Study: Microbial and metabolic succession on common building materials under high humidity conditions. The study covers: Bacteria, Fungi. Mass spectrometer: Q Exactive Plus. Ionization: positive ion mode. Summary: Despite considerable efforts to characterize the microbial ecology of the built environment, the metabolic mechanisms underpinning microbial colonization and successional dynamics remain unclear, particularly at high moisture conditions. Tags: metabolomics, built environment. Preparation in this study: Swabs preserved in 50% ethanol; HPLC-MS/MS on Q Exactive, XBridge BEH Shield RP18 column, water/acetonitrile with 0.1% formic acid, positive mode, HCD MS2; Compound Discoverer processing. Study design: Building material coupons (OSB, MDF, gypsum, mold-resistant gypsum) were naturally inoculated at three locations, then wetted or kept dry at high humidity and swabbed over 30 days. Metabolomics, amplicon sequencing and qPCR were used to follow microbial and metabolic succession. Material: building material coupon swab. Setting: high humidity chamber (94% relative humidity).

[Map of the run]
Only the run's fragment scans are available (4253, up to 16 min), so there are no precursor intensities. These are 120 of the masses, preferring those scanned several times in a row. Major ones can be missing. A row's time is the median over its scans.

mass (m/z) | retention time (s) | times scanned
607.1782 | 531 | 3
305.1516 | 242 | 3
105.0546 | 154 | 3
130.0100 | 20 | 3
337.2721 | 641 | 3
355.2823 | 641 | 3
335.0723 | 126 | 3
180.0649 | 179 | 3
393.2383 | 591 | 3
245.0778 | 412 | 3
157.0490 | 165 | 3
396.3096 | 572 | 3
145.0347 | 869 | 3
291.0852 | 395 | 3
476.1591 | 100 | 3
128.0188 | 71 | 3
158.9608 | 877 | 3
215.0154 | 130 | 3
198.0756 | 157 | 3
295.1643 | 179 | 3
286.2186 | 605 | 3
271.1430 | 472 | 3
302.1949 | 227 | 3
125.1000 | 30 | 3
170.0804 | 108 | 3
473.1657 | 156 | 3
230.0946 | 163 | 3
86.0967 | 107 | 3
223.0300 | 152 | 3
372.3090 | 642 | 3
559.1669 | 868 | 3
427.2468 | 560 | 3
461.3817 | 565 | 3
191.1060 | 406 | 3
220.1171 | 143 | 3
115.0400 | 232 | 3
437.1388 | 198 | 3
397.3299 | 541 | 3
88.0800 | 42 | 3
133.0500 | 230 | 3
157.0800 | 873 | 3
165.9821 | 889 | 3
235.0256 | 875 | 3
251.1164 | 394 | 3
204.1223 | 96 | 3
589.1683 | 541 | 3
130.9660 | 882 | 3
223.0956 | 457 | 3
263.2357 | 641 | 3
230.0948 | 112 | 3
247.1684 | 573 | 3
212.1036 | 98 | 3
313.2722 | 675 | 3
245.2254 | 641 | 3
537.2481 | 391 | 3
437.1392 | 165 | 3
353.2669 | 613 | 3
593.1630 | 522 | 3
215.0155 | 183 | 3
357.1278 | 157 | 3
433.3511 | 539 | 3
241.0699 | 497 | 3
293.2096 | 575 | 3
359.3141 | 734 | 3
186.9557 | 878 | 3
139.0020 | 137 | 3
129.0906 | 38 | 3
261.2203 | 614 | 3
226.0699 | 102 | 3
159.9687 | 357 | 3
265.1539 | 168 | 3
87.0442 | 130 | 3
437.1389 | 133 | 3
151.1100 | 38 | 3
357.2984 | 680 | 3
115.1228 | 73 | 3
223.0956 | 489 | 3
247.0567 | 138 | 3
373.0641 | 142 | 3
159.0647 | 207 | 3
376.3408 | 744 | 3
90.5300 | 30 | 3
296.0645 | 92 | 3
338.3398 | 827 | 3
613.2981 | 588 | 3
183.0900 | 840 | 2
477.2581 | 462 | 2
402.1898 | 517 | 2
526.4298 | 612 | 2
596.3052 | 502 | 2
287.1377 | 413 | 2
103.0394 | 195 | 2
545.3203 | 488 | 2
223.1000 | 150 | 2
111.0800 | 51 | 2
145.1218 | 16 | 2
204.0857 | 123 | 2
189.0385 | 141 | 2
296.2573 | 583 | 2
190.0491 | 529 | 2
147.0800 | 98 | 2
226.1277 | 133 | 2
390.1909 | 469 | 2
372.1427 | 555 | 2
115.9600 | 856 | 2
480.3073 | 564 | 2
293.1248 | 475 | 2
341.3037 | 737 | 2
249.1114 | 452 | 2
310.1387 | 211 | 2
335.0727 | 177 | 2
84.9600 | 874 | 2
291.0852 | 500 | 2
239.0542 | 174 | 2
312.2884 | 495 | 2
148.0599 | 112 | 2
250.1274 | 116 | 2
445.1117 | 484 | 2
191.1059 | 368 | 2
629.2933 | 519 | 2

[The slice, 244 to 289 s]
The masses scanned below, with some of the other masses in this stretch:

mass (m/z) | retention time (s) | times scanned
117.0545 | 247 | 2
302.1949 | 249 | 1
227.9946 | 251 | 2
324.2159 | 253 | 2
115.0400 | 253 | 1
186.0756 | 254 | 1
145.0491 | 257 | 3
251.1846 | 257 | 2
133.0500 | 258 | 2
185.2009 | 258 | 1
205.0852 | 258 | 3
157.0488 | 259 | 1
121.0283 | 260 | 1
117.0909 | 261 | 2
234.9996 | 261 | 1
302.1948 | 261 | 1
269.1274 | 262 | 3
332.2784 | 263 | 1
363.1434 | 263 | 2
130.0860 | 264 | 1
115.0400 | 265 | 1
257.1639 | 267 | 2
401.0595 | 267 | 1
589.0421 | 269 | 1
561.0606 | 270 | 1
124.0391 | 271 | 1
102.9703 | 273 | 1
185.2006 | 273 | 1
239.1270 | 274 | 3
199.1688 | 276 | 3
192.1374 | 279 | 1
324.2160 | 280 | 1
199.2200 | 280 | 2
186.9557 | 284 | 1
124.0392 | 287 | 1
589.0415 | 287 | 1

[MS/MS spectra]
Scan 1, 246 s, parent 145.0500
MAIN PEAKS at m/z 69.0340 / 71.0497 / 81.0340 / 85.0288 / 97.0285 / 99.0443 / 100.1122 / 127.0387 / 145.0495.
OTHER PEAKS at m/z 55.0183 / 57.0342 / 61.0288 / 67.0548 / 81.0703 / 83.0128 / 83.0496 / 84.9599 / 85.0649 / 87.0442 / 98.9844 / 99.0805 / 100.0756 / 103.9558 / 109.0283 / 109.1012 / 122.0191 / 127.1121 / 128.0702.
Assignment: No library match. No formula scored well. Precursor loses CH2O2 to 99.0443, C2H4O2 to 85.0288, CH2O2 + H2O to 81.0340, C2H2O3 to 71.0497. Fragments with one fitting formula: 127.0387 C6H7O3+, 99.0443 C5H7O2+, 97.0285 C5H5O2+, 85.0649 C5H9O+, 85.0288 C4H5O2+, 81.0340 C5H5O+, 71.0497 C4H7O+, 69.0340 C4H5O+, 55.0183 C3H3O+.

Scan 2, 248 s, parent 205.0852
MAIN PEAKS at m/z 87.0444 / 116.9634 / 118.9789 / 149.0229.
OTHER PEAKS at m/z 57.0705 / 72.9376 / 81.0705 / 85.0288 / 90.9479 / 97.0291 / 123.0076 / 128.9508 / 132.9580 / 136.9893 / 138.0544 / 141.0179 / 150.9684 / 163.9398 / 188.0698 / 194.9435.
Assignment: Composition C12H13O3+; not identified further.
Candidates for C12H14O4 [M+H-H2O]+, with the chance of each:
- Diethyl phthalate, CCOC(=O)c1ccccc1C(=O)OCC, p=0.21
- Monobutyl phthalate, CCCCOC(=O)c1ccccc1C(=O)O, p=0.11
- none of these, p=0.68
Fragment ions:
- 149.0229: C8H5O3+ loss of C4H8
- 87.0444: C4H7O2+ loss of C8H6O
- 85.0288: C4H5O2+ loss of C8H8O
- 57.0705: C4H9+ loss of C8H4O3

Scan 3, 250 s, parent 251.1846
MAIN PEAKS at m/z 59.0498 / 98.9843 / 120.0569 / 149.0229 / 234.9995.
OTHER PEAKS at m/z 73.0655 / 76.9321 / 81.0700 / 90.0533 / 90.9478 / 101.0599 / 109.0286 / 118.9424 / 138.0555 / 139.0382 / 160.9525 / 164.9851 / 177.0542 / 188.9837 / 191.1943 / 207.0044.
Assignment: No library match. No formula scored well. Fragments with one fitting formula: 59.0498 C3H7O+.

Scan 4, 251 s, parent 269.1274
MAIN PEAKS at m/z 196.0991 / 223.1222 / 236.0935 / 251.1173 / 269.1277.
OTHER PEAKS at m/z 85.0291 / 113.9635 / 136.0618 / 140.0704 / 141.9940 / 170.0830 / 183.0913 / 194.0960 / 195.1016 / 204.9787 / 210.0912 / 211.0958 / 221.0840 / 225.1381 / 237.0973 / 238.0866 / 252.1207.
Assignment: C16H17N2O2+; most likely C16H16N2O2 as [M+H]+. No structure assigned.
Candidates for C16H16N2O2 [M+H]+, with the chance of each:
- Rugulovasine B, CNC1Cc2c[nH]c3cccc(c23)C12C=C(C)C(=O)O2, p=0.48
- CC1=CC2(O)c3cccc4[nH]cc(c34)CC2N(C)C1=O, p=0.17
- none of these, p=0.35
Fragment ions:
- 269.1277: C16H17N2O2+ (precursor)
- 251.1173: C16H15N2O+ loss of H2O
- 238.0866: C15H12NO2+ loss of CH5N
- 236.0935: C15H12N2O+•
- 225.1381: C15H17N2+ loss of CO2
- 223.1222: C15H15N2+ loss of CH2O2
- 210.0912: C14H12NO+ loss of C2H5NO
- 196.0991: C13H12N2+•
- 194.0960: C14H12N+ loss of C2H5NO2
- 183.0913: C12H11N2+ loss of C4H6O2
- 85.0291: C4H5O2+ loss of C12H12N2

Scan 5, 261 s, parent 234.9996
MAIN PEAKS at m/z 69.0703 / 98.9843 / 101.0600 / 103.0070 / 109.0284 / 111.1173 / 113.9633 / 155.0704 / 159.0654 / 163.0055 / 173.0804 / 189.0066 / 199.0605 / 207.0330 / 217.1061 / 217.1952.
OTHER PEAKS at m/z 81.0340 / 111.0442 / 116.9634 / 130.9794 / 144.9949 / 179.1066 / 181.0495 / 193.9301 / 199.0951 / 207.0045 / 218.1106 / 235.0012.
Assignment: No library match. No formula scored well. Precursor loses CO to 207.0045. Fragments with one fitting formula: 111.0442 C6H7O2+, 109.0284 C6H5O2+, 81.0340 C5H5O+.

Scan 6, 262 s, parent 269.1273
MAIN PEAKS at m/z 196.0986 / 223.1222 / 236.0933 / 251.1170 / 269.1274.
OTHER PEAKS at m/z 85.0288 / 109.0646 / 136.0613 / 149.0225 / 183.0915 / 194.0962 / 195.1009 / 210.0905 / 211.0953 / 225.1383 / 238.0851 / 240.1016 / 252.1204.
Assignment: C16H17N2O2+; most likely C16H16N2O2 as [M+H]+. No structure assigned.
Candidates for C16H16N2O2 [M+H]+, with the chance of each:
- Rugulovasine B, CNC1Cc2c[nH]c3cccc(c23)C12C=C(C)C(=O)O2, p=0.48
- CC1=CC2(O)c3cccc4[nH]cc(c34)CC2N(C)C1=O, p=0.17
- none of these, p=0.35
Fragment ions:
- 269.1274: C16H17N2O2+ (precursor)
- 251.1170: C16H15N2O+ loss of H2O
- 236.0933: C15H12N2O+•
- 225.1383: C15H17N2+ loss of CO2
- 223.1222: C15H15N2+ loss of CH2O2
- 210.0905: C14H12NO+ loss of C2H5NO
- 196.0986: C13H12N2+•
- 194.0962: C14H12N+ loss of C2H5NO2
- 183.0915: C12H11N2+ loss of C4H6O2
- 85.0288: C4H5O2+ loss of C12H12N2

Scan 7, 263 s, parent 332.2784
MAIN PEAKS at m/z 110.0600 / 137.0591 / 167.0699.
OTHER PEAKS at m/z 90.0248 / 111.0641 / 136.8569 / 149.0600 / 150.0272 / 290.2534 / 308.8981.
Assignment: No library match. Ranked ion formulas (unconfirmed): C18H38NO4+, score 0.82. If C18H38NO4+: fragments: 137.0591 C8H9O2+, 110.0600 C6H8NO+.

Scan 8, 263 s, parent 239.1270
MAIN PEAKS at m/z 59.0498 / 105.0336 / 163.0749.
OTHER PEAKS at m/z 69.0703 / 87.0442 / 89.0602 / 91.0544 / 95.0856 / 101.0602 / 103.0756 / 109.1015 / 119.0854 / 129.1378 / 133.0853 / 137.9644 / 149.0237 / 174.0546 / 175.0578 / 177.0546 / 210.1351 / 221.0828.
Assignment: C13H19O4+; most likely C13H18O4 as [M+H]+. No structure assigned.
Candidates for C13H18O4 [M+H]+, with the chance of each:
- 2-[2-(2-methoxyethoxy)ethoxy]-1-phenylethanone, COCCOCCOCC(=O)c1ccccc1, p=0.14
- 1-(2-hydroxypropoxy)propan-2-yl benzoate, CC(O)COCC(C)OC(=O)c1ccccc1, p=0.09
- none of these, p=0.77
Fragment ions:
- 163.0749: C10H11O2+ loss of C3H8O2
- 105.0336: C7H5O+ loss of C6H14O3
- 103.0756: C5H11O2+ loss of C8H8O2
- 89.0602: C4H9O2+ loss of C9H10O2
- 59.0498: C3H7O+ loss of C10H12O3

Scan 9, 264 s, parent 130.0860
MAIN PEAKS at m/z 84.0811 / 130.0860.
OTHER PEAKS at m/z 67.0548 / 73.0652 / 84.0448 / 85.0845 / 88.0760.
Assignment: C6H12NO2+; most likely C6H11NO2 as [M+H]+. No structure assigned.
Fragment ions:
- 130.0860: C6H12NO2+ (precursor)
- 88.0760: C4H10NO+ loss of C2H2O
- 84.0811: C5H10N+ loss of CH2O2
- 84.0448: C4H6NO+ loss of C2H6O

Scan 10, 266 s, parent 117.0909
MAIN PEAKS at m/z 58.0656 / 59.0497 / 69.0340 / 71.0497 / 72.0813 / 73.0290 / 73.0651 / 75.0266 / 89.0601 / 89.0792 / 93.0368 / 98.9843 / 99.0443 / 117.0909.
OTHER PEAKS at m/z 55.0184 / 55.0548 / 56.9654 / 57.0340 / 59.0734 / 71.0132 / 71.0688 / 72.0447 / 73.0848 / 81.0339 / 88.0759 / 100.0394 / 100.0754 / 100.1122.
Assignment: Composition C6H13O2+; not identified further.
Fragment ions:
- 117.0909: C6H13O2+ (precursor)
- 89.0601: C4H9O2+ loss of C2H4
- 73.0651: C4H9O+ loss of C2H4O
- 73.0290: C3H5O2+ loss of C3H8
- 71.0497: C4H7O+ loss of C2H6O
- 69.0340: C4H5O+
- 59.0497: C3H7O+ loss of C3H6O
- 57.0340: C3H5O+ loss of C3H8O
- 55.0184: C3H3O+

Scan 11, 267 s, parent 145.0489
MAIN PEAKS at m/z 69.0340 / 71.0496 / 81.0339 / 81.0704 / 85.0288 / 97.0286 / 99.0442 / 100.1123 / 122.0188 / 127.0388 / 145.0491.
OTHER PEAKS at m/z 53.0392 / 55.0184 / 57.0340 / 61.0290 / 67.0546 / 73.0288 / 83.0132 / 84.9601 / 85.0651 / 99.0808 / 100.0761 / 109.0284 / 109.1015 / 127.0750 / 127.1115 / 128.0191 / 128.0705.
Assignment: Composition C6H9O4+; not identified further.
Fragment ions:
- 145.0491: C6H9O4+ (precursor)
- 127.0388: C6H7O3+ loss of H2O
- 109.0284: C6H5O2+ loss of 2 H2O
- 99.0442: C5H7O2+ loss of CH2O2
- 97.0286: C5H5O2+ loss of CH4O2
- 85.0288: C4H5O2+ loss of C2H4O2
- 83.0132: C4H3O2+ loss of C2H6O2
- 81.0339: C5H5O+ loss of CH2O2 + H2O
- 71.0496: C4H7O+ loss of C2H2O3
- 69.0340: C4H5O+ loss of C2H4O3
- 67.0546: C5H7+ loss of CH2O4
- 61.0290: C2H5O2+ loss of C4H4O2
- 57.0340: C3H5O+ loss of C3H4O3
- 55.0184: C3H3O+ loss of C3H6O3
- 53.0392: C4H5+ loss of C2H4O4

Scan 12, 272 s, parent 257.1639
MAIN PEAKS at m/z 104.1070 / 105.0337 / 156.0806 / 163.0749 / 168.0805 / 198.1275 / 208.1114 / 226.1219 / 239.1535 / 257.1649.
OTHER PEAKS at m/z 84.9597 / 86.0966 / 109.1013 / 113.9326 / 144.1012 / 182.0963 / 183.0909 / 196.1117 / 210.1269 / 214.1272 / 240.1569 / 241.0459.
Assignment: Tentatively Chanoclavine-I, CNC1Cc2c[nH]c3cccc(c23)C1C=C(C)CO (C16H20N2O, [M+H]+). Likely class: Ergoline and derivatives.
Candidates for C16H20N2O [M+H]+, with the chance of each:
- Chanoclavine-I, CNC1Cc2c[nH]c3cccc(c23)C1C=C(C)CO, p=0.55
- Paliclavine, C=C(C)C(O)C1c2cccc3[nH]cc(c23)CC1NC, p=0.17
- Fumigaclavine B, CC1CN(C)C2Cc3c[nH]c4cccc(c34)C2C1O, p=0.09
- none of these, p=0.19
Fragment ions:
- 257.1649: C16H21N2O+ (precursor)
- 239.1535: C16H19N2+ loss of H2O
- 226.1219: C15H16NO+ loss of CH5N
- 210.1269: C15H16N+ loss of CH5NO
- 208.1114: C15H14N+
- 198.1275: C14H16N+ loss of C2H5NO
- 196.1117: C14H14N+ loss of C2H7NO
- 183.0909: C12H11N2+ loss of C4H10O
- 182.0963: C13H12N+ loss of C3H9NO
- 168.0805: C12H10N+ loss of C4H11NO
- 156.0806: C11H10N+ loss of C5H11NO
- 109.1013: C8H13+ loss of C8H8N2O
- 105.0337: C7H5O+ loss of C9H16N2
- 104.1070: C5H14NO+ loss of C11H7N
- 86.0966: C5H12N+ loss of C11H9NO

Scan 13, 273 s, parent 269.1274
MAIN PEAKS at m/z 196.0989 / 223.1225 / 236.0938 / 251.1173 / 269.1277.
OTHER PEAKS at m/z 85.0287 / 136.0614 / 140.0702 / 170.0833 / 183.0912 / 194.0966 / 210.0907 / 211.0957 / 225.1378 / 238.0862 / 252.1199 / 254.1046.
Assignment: C16H17N2O2+; most likely C16H16N2O2 as [M+H]+. No structure assigned.
Candidates for C16H16N2O2 [M+H]+, with the chance of each:
- Rugulovasine B, CNC1Cc2c[nH]c3cccc(c23)C12C=C(C)C(=O)O2, p=0.48
- CC1=CC2(O)c3cccc4[nH]cc(c34)CC2N(C)C1=O, p=0.17
- none of these, p=0.35
Fragment ions:
- 269.1277: C16H17N2O2+ (precursor)
- 251.1173: C16H15N2O+ loss of H2O
- 238.0862: C15H12NO2+ loss of CH5N
- 236.0938: C15H12N2O+•
- 225.1378: C15H17N2+ loss of CO2
- 223.1225: C15H15N2+ loss of CH2O2
- 210.0907: C14H12NO+ loss of C2H5NO
- 196.0989: C13H12N2+•
- 194.0966: C14H12N+ loss of C2H5NO2
- 183.0912: C12H11N2+ loss of C4H6O2
- 85.0287: C4H5O2+ loss of C12H12N2

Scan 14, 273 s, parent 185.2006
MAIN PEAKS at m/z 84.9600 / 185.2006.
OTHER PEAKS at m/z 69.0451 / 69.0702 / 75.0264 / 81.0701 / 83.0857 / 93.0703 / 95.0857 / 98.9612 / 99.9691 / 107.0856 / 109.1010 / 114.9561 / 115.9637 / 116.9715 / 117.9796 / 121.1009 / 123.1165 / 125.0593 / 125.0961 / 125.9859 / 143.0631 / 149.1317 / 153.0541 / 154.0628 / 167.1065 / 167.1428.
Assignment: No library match. No formula scored well. Fragments with one fitting formula: 83.0857 C6H11+, 69.0702 C5H9+.

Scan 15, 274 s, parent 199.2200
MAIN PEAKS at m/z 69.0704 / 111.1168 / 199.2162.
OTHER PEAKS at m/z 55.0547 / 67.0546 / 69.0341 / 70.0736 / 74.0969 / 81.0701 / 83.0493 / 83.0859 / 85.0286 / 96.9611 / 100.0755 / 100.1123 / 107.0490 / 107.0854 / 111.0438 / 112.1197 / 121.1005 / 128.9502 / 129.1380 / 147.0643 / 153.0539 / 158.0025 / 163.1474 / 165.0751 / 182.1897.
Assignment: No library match. No formula scored well.

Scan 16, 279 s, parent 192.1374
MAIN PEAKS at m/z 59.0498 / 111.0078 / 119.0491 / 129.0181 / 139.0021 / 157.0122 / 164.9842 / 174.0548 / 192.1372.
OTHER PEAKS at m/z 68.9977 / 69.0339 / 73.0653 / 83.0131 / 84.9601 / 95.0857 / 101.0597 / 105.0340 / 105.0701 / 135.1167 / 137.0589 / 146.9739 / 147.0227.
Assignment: Ion formula probably C12H18NO+. Some main peaks are unassigned, so the spectrum may be mixed.

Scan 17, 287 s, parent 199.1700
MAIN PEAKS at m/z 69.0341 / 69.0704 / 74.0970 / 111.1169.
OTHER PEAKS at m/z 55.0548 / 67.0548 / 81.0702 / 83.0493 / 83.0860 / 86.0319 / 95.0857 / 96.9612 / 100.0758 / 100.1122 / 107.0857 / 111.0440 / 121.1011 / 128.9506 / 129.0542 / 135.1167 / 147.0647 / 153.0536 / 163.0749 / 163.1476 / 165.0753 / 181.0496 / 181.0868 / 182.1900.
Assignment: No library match. No formula scored well. Fragments with one fitting formula: 111.1169 C8H15+, 83.0860 C6H11+, 69.0704 C5H9+, 69.0341 C4H5O+, 55.0548 C4H7+.

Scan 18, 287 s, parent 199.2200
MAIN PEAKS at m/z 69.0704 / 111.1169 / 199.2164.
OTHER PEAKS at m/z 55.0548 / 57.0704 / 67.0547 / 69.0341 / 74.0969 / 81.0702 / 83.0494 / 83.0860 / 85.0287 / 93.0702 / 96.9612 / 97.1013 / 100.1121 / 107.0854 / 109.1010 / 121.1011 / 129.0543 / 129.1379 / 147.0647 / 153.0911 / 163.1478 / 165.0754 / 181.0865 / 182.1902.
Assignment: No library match. No formula scored well.

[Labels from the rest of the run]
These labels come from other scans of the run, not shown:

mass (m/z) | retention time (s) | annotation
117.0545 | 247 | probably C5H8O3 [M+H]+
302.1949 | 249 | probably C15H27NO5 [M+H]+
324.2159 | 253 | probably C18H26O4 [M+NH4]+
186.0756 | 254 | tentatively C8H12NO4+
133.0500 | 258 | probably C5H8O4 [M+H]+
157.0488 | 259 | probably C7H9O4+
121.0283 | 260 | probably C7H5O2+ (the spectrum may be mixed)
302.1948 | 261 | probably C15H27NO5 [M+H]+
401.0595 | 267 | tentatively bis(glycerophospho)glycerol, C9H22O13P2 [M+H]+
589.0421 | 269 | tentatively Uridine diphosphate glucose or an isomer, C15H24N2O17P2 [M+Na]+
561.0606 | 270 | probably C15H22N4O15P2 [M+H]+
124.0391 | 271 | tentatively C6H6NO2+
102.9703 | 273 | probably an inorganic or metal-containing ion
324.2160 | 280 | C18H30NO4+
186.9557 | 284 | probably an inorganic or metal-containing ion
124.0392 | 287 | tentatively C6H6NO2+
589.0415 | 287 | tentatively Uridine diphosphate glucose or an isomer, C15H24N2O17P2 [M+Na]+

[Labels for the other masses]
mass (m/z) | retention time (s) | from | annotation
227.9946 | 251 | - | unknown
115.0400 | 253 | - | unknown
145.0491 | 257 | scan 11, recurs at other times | C6H9O4+ (perhaps background, or a peak's tail)
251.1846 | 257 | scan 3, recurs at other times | unknown (perhaps background, or a peak's tail)
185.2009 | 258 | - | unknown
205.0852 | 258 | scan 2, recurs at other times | C12H13O3+ (perhaps background, or a peak's tail)
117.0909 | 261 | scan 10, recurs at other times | C6H13O2+ (perhaps background, or a peak's tail)
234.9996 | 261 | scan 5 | unknown
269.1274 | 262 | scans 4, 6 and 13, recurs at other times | probably C16H16N2O2 [M+H]+ (perhaps background, or a peak's tail)
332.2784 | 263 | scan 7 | unknown
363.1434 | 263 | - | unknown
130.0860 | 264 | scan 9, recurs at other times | probably C6H11NO2 [M+H]+ (perhaps background, or a peak's tail)
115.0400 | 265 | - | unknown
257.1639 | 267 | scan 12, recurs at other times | tentatively Chanoclavine-I, C16H20N2O [M+H]+ (perhaps background, or a peak's tail)
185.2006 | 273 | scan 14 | unknown
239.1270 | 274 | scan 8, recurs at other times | probably C13H18O4 [M+H]+ (perhaps background, or a peak's tail)
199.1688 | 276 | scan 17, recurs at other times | unknown (perhaps background, or a peak's tail)
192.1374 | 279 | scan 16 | tentatively C12H18NO+ (the spectrum may be mixed)
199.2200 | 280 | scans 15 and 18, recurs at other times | unknown (perhaps background, or a peak's tail)